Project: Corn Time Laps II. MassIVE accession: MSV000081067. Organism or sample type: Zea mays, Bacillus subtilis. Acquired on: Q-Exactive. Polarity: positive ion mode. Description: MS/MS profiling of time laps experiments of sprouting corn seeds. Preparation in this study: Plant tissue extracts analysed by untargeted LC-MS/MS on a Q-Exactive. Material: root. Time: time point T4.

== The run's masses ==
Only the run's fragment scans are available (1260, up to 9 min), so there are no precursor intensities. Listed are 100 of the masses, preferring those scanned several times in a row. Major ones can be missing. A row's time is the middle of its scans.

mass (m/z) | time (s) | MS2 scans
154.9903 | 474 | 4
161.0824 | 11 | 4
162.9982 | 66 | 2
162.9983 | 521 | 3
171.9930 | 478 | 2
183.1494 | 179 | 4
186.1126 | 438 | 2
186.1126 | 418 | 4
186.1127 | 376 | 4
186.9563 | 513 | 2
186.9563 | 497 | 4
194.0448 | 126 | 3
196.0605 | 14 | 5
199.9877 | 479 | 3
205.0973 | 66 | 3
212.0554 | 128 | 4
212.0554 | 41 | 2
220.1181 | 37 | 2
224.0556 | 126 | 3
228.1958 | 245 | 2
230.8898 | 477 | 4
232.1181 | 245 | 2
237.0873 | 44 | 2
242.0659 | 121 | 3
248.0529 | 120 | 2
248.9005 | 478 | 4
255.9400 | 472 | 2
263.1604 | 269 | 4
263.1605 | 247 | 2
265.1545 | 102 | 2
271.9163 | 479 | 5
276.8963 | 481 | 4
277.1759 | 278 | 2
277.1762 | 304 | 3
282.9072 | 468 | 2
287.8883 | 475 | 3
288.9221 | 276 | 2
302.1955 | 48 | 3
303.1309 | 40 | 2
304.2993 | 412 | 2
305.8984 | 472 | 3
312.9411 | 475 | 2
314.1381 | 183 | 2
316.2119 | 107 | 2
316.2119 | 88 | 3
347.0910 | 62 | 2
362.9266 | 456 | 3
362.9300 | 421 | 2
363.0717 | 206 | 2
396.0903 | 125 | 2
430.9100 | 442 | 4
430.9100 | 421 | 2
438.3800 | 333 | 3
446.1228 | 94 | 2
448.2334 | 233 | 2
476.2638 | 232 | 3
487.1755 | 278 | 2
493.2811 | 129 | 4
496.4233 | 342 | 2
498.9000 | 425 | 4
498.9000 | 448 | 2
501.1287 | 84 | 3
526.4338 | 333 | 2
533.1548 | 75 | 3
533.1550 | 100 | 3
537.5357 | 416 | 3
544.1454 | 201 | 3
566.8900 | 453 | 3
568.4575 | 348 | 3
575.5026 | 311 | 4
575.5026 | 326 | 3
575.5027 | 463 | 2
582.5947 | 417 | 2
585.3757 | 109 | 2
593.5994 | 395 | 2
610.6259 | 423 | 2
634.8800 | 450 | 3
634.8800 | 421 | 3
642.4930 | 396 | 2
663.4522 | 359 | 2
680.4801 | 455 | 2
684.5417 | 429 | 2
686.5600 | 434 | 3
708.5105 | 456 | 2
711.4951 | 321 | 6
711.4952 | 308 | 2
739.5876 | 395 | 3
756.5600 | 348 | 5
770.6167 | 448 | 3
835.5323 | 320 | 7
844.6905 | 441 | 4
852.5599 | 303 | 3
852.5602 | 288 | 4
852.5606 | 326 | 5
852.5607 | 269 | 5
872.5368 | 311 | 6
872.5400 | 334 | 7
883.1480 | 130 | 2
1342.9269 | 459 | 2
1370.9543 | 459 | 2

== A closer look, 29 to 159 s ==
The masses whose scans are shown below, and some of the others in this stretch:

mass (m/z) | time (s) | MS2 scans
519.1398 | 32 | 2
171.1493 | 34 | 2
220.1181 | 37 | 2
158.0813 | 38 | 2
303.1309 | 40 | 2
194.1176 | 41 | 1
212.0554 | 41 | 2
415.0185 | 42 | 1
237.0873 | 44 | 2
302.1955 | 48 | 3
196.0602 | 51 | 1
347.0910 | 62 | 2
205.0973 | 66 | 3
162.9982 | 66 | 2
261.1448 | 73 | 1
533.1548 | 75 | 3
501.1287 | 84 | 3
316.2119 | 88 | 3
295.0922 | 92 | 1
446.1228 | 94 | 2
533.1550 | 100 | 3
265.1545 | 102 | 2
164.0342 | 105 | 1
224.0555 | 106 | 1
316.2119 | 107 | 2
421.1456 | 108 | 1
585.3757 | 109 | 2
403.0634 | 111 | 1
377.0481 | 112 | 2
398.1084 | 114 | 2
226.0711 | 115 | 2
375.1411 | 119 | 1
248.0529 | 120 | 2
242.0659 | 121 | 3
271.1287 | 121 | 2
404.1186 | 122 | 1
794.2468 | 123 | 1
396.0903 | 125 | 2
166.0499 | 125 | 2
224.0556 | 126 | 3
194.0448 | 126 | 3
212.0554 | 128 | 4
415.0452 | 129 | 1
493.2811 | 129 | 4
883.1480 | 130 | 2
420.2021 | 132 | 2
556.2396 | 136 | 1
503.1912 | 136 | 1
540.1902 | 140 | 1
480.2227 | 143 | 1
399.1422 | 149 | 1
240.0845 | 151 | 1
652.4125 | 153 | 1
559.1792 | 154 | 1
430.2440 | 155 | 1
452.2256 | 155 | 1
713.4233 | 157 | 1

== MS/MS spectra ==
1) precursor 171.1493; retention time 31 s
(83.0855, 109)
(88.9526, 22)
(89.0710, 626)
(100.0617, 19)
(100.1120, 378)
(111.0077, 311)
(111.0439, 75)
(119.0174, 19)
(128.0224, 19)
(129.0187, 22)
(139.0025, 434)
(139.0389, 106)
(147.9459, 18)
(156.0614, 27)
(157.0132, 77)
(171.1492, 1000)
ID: C9H19N2O+; most likely C9H18N2O as [M+H]+. No structure assigned.
Fragment ions:
171.1492 C9H19N2O+ (precursor)
100.1120 C6H14N+ loss of C3H5NO
89.0710 C3H9N2O+ loss of C6H10
83.0855 C6H11+ loss of C3H8N2O
Possible structures for C9H18N2O [M+H]+ (probability):
8% 2-amino-N-cyclohexylpropanamide, CC(N)C(=O)NC1CCCCC1
3% 1-Cyclohexyl-3-ethylurea, CCNC(=O)NC1CCCCC1
89% something else

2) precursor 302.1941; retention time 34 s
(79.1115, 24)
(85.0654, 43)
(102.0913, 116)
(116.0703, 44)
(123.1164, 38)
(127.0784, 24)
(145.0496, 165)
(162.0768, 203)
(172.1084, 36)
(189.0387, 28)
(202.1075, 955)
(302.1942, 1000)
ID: Likely CC1(C)CC(O)CC(C)(C)N1CCOC(=O)CCC(=O)O (C15H27NO5, [M+H]+).
Fragment ions:
302.1942 C15H28NO5+ (precursor)
202.1075 C9H16NO4+ loss of C6H12O
162.0768 C6H12NO4+ loss of C9H16O
145.0496 C6H9O4+ (*CCOC(=O)CCC(=O)O)
116.0703 C5H10NO2+ loss of C10H18O3
102.0913 C5H12NO+
85.0654 C5H9O+
Possible structures for C15H27NO5 [M+H]+ (probability):
73% CC1(C)CC(O)CC(C)(C)N1CCOC(=O)CCC(=O)O
27% something else

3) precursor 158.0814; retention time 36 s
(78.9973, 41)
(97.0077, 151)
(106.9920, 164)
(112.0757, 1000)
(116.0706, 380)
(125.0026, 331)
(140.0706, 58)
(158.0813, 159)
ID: C7H12NO3+; most likely C7H11NO3 as [M+H]+. No structure assigned.
Fragment ions:
158.0813 C7H12NO3+ (precursor)
140.0706 C7H10NO2+ loss of H2O
116.0706 C5H10NO2+ loss of C2H2O
112.0757 C6H10NO+ loss of CH2O2
Possible structures for C7H11NO3 [M+H]+ (probability):
34% N-acetylproline, CC(=O)N1CCCC1C(=O)O
66% something else

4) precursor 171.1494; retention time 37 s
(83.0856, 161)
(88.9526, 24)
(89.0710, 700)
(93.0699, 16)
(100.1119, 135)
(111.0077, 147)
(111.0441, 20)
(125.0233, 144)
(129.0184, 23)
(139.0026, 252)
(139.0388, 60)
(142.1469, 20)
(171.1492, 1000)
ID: C9H19N2O+; most likely C9H18N2O as [M+H]+. No structure assigned.
Fragment ions:
171.1492 C9H19N2O+ (precursor)
100.1119 C6H14N+ loss of C3H5NO
89.0710 C3H9N2O+ loss of C6H10
83.0856 C6H11+ loss of C3H8N2O

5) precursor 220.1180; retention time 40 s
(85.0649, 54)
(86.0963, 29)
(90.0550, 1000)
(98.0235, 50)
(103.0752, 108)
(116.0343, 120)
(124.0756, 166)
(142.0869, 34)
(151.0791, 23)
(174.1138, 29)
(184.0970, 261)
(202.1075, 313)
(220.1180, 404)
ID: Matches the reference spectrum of pantothenic acid. Formula C9H17NO5, ion [M+H]+, structure CC(C)(CO)C(O)C(=O)NCCC(=O)O. Class: Organic oxygen compounds > Organooxygen compounds.
Fragment ions:
220.1180 C9H18NO5+ (precursor)
202.1075 C9H16NO4+ loss of H2O
184.0970 C9H14NO3+ loss of 2 H2O
124.0756 C7H10NO+
116.0343 C4H6NO3+ (*C(=O)NCCC(=O)O)
103.0752 C5H11O2+ (*C(O)C(C)(C)CO)
98.0235 C4H4NO2+
90.0550 C3H8NO2+ loss of C6H10O3

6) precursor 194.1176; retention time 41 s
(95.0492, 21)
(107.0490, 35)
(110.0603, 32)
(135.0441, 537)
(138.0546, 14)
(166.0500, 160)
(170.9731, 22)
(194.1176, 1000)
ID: The ion is C11H16NO2+.
Fragment ions:
194.1176 C11H16NO2+ (precursor)
135.0441 C8H7O2+ loss of C3H9N
110.0603 C6H8NO+ loss of C5H8O
107.0490 C7H7O+ loss of C4H9NO

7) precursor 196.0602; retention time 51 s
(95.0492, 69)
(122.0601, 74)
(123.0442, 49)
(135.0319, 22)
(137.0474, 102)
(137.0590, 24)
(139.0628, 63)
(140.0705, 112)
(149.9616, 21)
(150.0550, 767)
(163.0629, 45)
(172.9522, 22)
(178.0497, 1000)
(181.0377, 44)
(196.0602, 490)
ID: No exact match. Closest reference: DIBOA, O=C1C(O)Oc2ccccc2N1O ([M+H]+ 182.0448), shifted by +14.0157 (+CH2). That gives C9H9NO4 ([M+H]+). Probably one more CH2 (methylated form or homolog); the site is not known. The link is tentative.
Fragment ions:
196.0602 C9H10NO4+ (precursor)
178.0497 C9H8NO3+ loss of H2O
150.0550 C8H8NO2+ loss of CH2O2
137.0590 C8H9O2+ loss of CHNO2
137.0474 C7H7NO2+•
123.0442 C7H7O2+ loss of C2H3NO2
122.0601 C7H8NO+ loss of C2H2O3
95.0492 C6H7O+ loss of C3H3NO3

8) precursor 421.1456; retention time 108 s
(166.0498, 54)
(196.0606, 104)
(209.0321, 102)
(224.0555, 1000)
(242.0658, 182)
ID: C16H25N2O11+; most likely C16H21NO11 as [M+NH4]+. No structure assigned.
Fragment ions:
242.0658 C10H12NO6+ loss of C6H13NO5
224.0555 C10H10NO5+ loss of C6H15NO6
209.0321 C9H7NO5+•
196.0606 C9H10NO4+
166.0498 C8H8NO3+

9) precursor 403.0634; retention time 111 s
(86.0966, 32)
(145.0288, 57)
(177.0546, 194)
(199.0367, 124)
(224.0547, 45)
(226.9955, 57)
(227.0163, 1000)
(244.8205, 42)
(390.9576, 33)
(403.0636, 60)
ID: C17H16NaO10+; most likely C17H16O10 as [M+Na]+. No structure assigned.
Fragment ions:
403.0636 C17H16NaO10+ (precursor)
227.0163 C7H8NaO7+ loss of C10H8O3
199.0367 C10H8NaO3+
177.0546 C10H9O3+
145.0288 C9H5O2+

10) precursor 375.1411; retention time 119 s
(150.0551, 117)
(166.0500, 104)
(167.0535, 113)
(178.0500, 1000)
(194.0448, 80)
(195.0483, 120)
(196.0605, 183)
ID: Formula C15H19NO9, ion [M+NH4]+. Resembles HMBOA + O-Hex (COc1ccc2c(c1)OC(OC1OC(CO)C(O)C(O)C1O)C(=O)N2) but not peak for peak; possibly an isomer. Class: Organic oxygen compounds / Organooxygen compounds.
Fragment ions:
196.0605 C9H10NO4+ loss of C6H13NO5
178.0500 C9H8NO3+ loss of C6H15NO6
150.0551 C8H8NO2+

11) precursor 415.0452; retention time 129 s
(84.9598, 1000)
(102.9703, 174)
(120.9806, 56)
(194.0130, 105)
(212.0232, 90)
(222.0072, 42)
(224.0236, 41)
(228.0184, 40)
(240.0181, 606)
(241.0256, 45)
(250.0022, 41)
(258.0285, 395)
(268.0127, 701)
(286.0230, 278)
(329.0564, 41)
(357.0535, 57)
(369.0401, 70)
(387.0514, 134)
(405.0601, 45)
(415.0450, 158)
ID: Precursor loses CO to 387.0514. Tentative formulas, best first: C17H17Cl2N2O6+, score 0.18. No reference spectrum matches.

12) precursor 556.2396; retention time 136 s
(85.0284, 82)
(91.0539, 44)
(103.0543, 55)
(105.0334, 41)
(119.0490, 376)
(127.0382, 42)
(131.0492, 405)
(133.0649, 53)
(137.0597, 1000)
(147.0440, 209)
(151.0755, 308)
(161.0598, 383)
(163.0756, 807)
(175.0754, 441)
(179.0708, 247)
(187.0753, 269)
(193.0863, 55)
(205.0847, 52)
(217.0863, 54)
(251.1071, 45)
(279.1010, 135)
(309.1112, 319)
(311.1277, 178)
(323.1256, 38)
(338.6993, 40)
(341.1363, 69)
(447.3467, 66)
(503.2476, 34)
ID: Tentatively COc1cc(C(OC2OC(CO)C(O)C(O)C2O)C(CO)Oc2ccc(C=CCO)cc2OC)ccc1O or a related isomer (C26H34O12, [M+NH4]+).
Fragment ions:
279.1010 C18H15O3+
251.1071 C17H15O2+
217.0863 C13H13O3+
193.0863 C11H13O3+
187.0753 C12H11O2+
179.0708 C10H11O3+
175.0754 C11H11O2+
163.0756 C10H11O2+
161.0598 C10H9O2+
151.0755 C9H11O2+
147.0440 C9H7O2+
137.0597 C8H9O2+
133.0649 C9H9O+
131.0492 C9H7O+
127.0382 C6H7O3+
119.0490 C8H7O+
105.0334 C7H5O+
103.0543 C8H7+
91.0539 C7H7+
85.0284 C4H5O2+

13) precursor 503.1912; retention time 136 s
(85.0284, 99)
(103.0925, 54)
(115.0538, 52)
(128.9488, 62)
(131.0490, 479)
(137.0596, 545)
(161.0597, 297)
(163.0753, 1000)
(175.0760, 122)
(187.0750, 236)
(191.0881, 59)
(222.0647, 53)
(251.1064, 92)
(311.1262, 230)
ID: Appears at about the same time as scan 12, and together they fit one molecule, C26H34O12, as [M+NH4]+ there and [M+H-2H2O]+ here. That would make the ion C26H31O10+.
Fragment ions:
311.1262 C19H19O4+ loss of C7H12O6
251.1064 C17H15O2+
187.0750 C12H11O2+
175.0760 C11H11O2+
163.0753 C10H11O2+
161.0597 C10H9O2+
137.0596 C8H9O2+
131.0490 C9H7O+
115.0538 C9H7+
85.0284 C4H5O2+

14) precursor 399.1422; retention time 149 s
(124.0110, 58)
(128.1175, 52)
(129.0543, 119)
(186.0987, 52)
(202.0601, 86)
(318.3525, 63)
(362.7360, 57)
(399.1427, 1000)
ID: Best ion formula, uncertain: C22H23O7+. Possibly formed in the source.

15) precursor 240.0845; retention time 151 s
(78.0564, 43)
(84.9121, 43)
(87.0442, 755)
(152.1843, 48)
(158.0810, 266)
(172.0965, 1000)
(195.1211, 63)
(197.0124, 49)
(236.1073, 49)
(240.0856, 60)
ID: Low-mass fragments fit 87.0442 C4H7O2+. Tentative formulas, best first: C9H15NNaO5+, score 0.14. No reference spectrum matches.

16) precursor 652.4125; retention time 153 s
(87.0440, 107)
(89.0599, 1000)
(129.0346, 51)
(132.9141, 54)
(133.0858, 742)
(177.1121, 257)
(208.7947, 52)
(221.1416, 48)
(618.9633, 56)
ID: Likely HO-PEG14-OH, OCCOCCOCCOCCOCCOCCOCCOCCOCCOCCOCCOCCOCCOCCO (C28H58O15, [M+NH4]+).
Fragment ions:
177.1121 C8H17O4+ (*CCOCCOCCOCCO)
133.0858 C6H13O3+ (*CCOCCOCCO)
89.0599 C4H9O2+ (*CCOCCO)
87.0440 C4H7O2+
Possible structures for C28H58O15 [M+NH4]+ (probability):
85% HO-PEG14-OH, OCCOCCOCCOCCOCCOCCOCCOCCOCCOCCOCCOCCOCCOCCO
15% something else

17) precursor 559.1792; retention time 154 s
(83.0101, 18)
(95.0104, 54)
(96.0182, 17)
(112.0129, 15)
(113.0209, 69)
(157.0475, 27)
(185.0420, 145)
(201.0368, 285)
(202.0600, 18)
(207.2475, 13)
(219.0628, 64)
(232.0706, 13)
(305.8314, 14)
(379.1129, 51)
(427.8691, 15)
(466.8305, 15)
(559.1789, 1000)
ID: C26H32NaO12+; most likely C26H32O12 as [M+Na]+. No structure assigned.
Fragment ions:
559.1789 C26H32NaO12+ (precursor)
219.0628 C10H12NaO4+
201.0368 C6H10NaO6+
185.0420 C6H10NaO5+
157.0475 C5H10NaO4+
113.0209 C3H6NaO3+
95.0104 C3H4NaO2+
83.0101 C2H4NaO2+
Possible structures for C26H32O12 [M+Na]+ (probability):
8% 1-Hydroxypinoresinol 1-O-glucoside, COc1cc(C2OCC3(OC4OC(CO)C(O)C(O)C4O)C(c4ccc(O)c(OC)c4)OCC23)ccc1O
8% COc1cc(C(=O)C(CO)Oc2ccc(C=CCOC3OC(CO)C(O)C(O)C3O)cc2OC)ccc1O (in silico)
84% something else

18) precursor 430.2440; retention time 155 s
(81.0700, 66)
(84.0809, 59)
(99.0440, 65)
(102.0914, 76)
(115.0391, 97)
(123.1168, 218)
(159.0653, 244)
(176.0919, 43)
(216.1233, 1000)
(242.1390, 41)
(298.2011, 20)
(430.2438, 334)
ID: Likely COC(=O)CCC(=O)OCCN1C(C)(C)CC(OC(=O)CCC(=O)OC)CC1(C)C (C21H35NO8, [M+H]+). Likely class: Carboxylic acids and derivatives.
Fragment ions:
430.2438 C21H36NO8+ (precursor)
242.1390 C12H20NO4+ loss of C9H16O4
216.1233 C10H18NO4+
176.0919 C7H14NO4+
159.0653 C7H11O4+ (*CCOC(=O)CCC(=O)OC)
123.1168 C9H15+
115.0391 C5H7O3+ (*C(=O)CCC(=O)OC)
102.0914 C5H12NO+
99.0440 C5H7O2+
84.0809 C5H10N+ tetrahydropyridinium (piperidine type)
81.0700 C6H9+
Possible structures for C21H35NO8 [M+H]+ (probability):
78% COC(=O)CCC(=O)OCCN1C(C)(C)CC(OC(=O)CCC(=O)OC)CC1(C)C
22% something else

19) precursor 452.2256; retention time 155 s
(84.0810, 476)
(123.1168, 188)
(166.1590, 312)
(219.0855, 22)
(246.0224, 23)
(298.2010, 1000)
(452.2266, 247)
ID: Appears at about the same time as scan 18, and the two masses fit one molecule, C21H35NO8, as [M+H]+ there and [M+Na]+ here. [M+Na]+ of C21H35NO8; best candidate, uncertain: COC(=O)CCC(=O)OCCN1C(C)(C)CC(OC(=O)CCC(=O)OC)CC1(C)C.
Fragment ions:
452.2266 C21H35NNaO8+ (precursor)
298.2010 C16H28NO4+ loss of C5H7NaO4
166.1590 C11H20N+
123.1168 C9H15+
84.0810 C5H10N+
Possible structures for C21H35NO8 [M+Na]+ (probability):
52% COC(=O)CCC(=O)OCCN1C(C)(C)CC(OC(=O)CCC(=O)OC)CC1(C)C
48% something else

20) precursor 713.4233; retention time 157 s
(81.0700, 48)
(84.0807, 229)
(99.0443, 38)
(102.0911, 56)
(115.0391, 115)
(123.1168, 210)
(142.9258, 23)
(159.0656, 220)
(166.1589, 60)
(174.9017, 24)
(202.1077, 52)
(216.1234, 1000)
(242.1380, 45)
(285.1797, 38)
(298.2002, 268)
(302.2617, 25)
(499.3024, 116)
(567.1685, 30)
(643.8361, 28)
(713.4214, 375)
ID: Best ion formula, uncertain: C36H61N2O12+.
Fragment ions:
713.4214 C36H61N2O12+ (precursor)
499.3024 C25H43N2O8+
298.2002 C16H28NO4+
242.1380 C12H20NO4+
216.1234 C10H18NO4+
202.1077 C9H16NO4+
166.1589 C11H20N+
159.0656 C7H11O4+
123.1168 C9H15+
115.0391 C5H7O3+
102.0911 C5H12NO+
84.0807 C5H10N+
81.0700 C6H9+

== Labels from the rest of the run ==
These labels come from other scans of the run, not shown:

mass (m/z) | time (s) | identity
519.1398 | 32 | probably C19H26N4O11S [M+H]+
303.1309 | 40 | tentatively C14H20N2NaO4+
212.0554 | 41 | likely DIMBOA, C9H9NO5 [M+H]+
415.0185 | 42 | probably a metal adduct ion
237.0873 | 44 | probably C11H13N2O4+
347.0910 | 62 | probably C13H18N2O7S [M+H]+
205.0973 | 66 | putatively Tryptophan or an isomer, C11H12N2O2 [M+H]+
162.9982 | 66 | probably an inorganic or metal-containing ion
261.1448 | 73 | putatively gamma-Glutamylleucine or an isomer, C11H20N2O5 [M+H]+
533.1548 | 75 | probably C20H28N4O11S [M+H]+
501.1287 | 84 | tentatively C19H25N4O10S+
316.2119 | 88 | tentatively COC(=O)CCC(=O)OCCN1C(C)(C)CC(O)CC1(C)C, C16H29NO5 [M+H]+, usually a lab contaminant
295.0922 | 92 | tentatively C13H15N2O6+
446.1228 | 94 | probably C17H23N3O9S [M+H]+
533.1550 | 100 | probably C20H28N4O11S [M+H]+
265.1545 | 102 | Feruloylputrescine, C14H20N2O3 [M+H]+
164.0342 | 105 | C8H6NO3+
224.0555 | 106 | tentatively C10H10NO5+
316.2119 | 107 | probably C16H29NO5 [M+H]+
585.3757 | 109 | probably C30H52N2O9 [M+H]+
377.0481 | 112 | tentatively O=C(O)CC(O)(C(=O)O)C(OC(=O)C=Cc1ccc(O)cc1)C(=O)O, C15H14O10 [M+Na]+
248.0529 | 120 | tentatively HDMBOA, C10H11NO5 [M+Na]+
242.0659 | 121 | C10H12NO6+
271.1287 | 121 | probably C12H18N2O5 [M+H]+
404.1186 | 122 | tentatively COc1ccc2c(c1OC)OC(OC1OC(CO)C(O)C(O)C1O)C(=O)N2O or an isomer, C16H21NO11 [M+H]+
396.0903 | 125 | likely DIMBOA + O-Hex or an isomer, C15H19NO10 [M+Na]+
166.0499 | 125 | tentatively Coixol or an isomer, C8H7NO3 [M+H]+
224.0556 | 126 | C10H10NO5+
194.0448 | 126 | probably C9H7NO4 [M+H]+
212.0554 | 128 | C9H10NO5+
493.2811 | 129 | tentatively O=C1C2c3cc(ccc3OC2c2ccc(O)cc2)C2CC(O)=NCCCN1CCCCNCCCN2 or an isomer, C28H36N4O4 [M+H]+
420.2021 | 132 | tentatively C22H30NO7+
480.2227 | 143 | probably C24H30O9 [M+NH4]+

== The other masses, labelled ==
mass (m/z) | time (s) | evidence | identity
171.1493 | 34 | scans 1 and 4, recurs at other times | probably C9H18N2O [M+H]+ (perhaps background, or a peak's tail)
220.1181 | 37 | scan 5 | putatively pantothenic acid, C9H17NO5 [M+H]+
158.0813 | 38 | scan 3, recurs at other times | probably C7H11NO3 [M+H]+ (perhaps background, or a peak's tail)
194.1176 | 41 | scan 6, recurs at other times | C11H16NO2+ (perhaps background, or a peak's tail)
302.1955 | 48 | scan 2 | likely CC1(C)CC(O)CC(C)(C)N1CCOC(=O)CCC(=O)O, C15H27NO5 [M+H]+, usually a lab contaminant
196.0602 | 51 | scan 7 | probably C9H9NO4 [M+H]+
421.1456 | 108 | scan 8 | probably C16H21NO11 [M+NH4]+
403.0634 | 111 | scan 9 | probably C17H16O10 [M+Na]+
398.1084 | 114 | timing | probably [M+NH4]+ of the molecule that gives 403.0634 (C17H16O10)
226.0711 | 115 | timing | probably [M+H]+ of the molecule that gives 248.0529 (tentatively HDMBOA)
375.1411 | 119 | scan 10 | tentatively HMBOA + O-Hex or an isomer, C15H19NO9 [M+NH4]+
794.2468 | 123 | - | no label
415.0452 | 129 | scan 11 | no label
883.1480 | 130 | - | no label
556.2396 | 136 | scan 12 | tentatively COc1cc(C(OC2OC(CO)C(O)C(O)C2O)C(CO)Oc2ccc(C=CCO)cc2OC)ccc1O or an isomer, C26H34O12 [M+NH4]+
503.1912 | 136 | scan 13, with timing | probably [M+H-2H2O]+ of the molecule that gives 556.2396 (C26H34O12)
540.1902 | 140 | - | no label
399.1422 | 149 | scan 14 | tentatively C22H23O7+
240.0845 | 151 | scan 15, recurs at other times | no label (perhaps background, or a peak's tail)
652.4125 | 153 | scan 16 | likely HO-PEG14-OH, C28H58O15 [M+NH4]+, usually a lab contaminant
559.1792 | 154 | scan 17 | probably C26H32O12 [M+Na]+
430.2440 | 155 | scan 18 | likely COC(=O)CCC(=O)OCCN1C(C)(C)CC(OC(=O)CCC(=O)OC)CC1(C)C, C21H35NO8 [M+H]+, usually a lab contaminant
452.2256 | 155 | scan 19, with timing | probably [M+Na]+ of the molecule that gives 430.2440 (C21H35NO8), usually a lab contaminant
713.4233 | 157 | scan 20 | tentatively C36H61N2O12+

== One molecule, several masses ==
- At 111 s, 2 masses probably come from one molecule, C17H16O10: 403.0634 [M+Na]+ and 398.1084 [M+NH4]+.
- At 120 s, 2 masses probably come from one molecule, tentatively HDMBOA (C10H11NO5): 248.0529 [M+Na]+ and 226.0711 [M+H]+.
- At 136 s, 2 masses probably come from one molecule, tentatively COc1cc(C(OC2OC(CO)C(O)C(O)C2O)C(CO)Oc2ccc(C=CCO)cc2OC)ccc1O or an isomer (C26H34O12): 556.2396 [M+NH4]+ and 503.1912 [M+H-2H2O]+.
- At 155 s, 2 masses probably come from one molecule, likely COC(=O)CCC(=O)OCCN1C(C)(C)CC(OC(=O)CCC(=O)OC)CC1(C)C (C21H35NO8), usually a lab contaminant: 430.2440 [M+H]+ and 452.2256 [M+Na]+.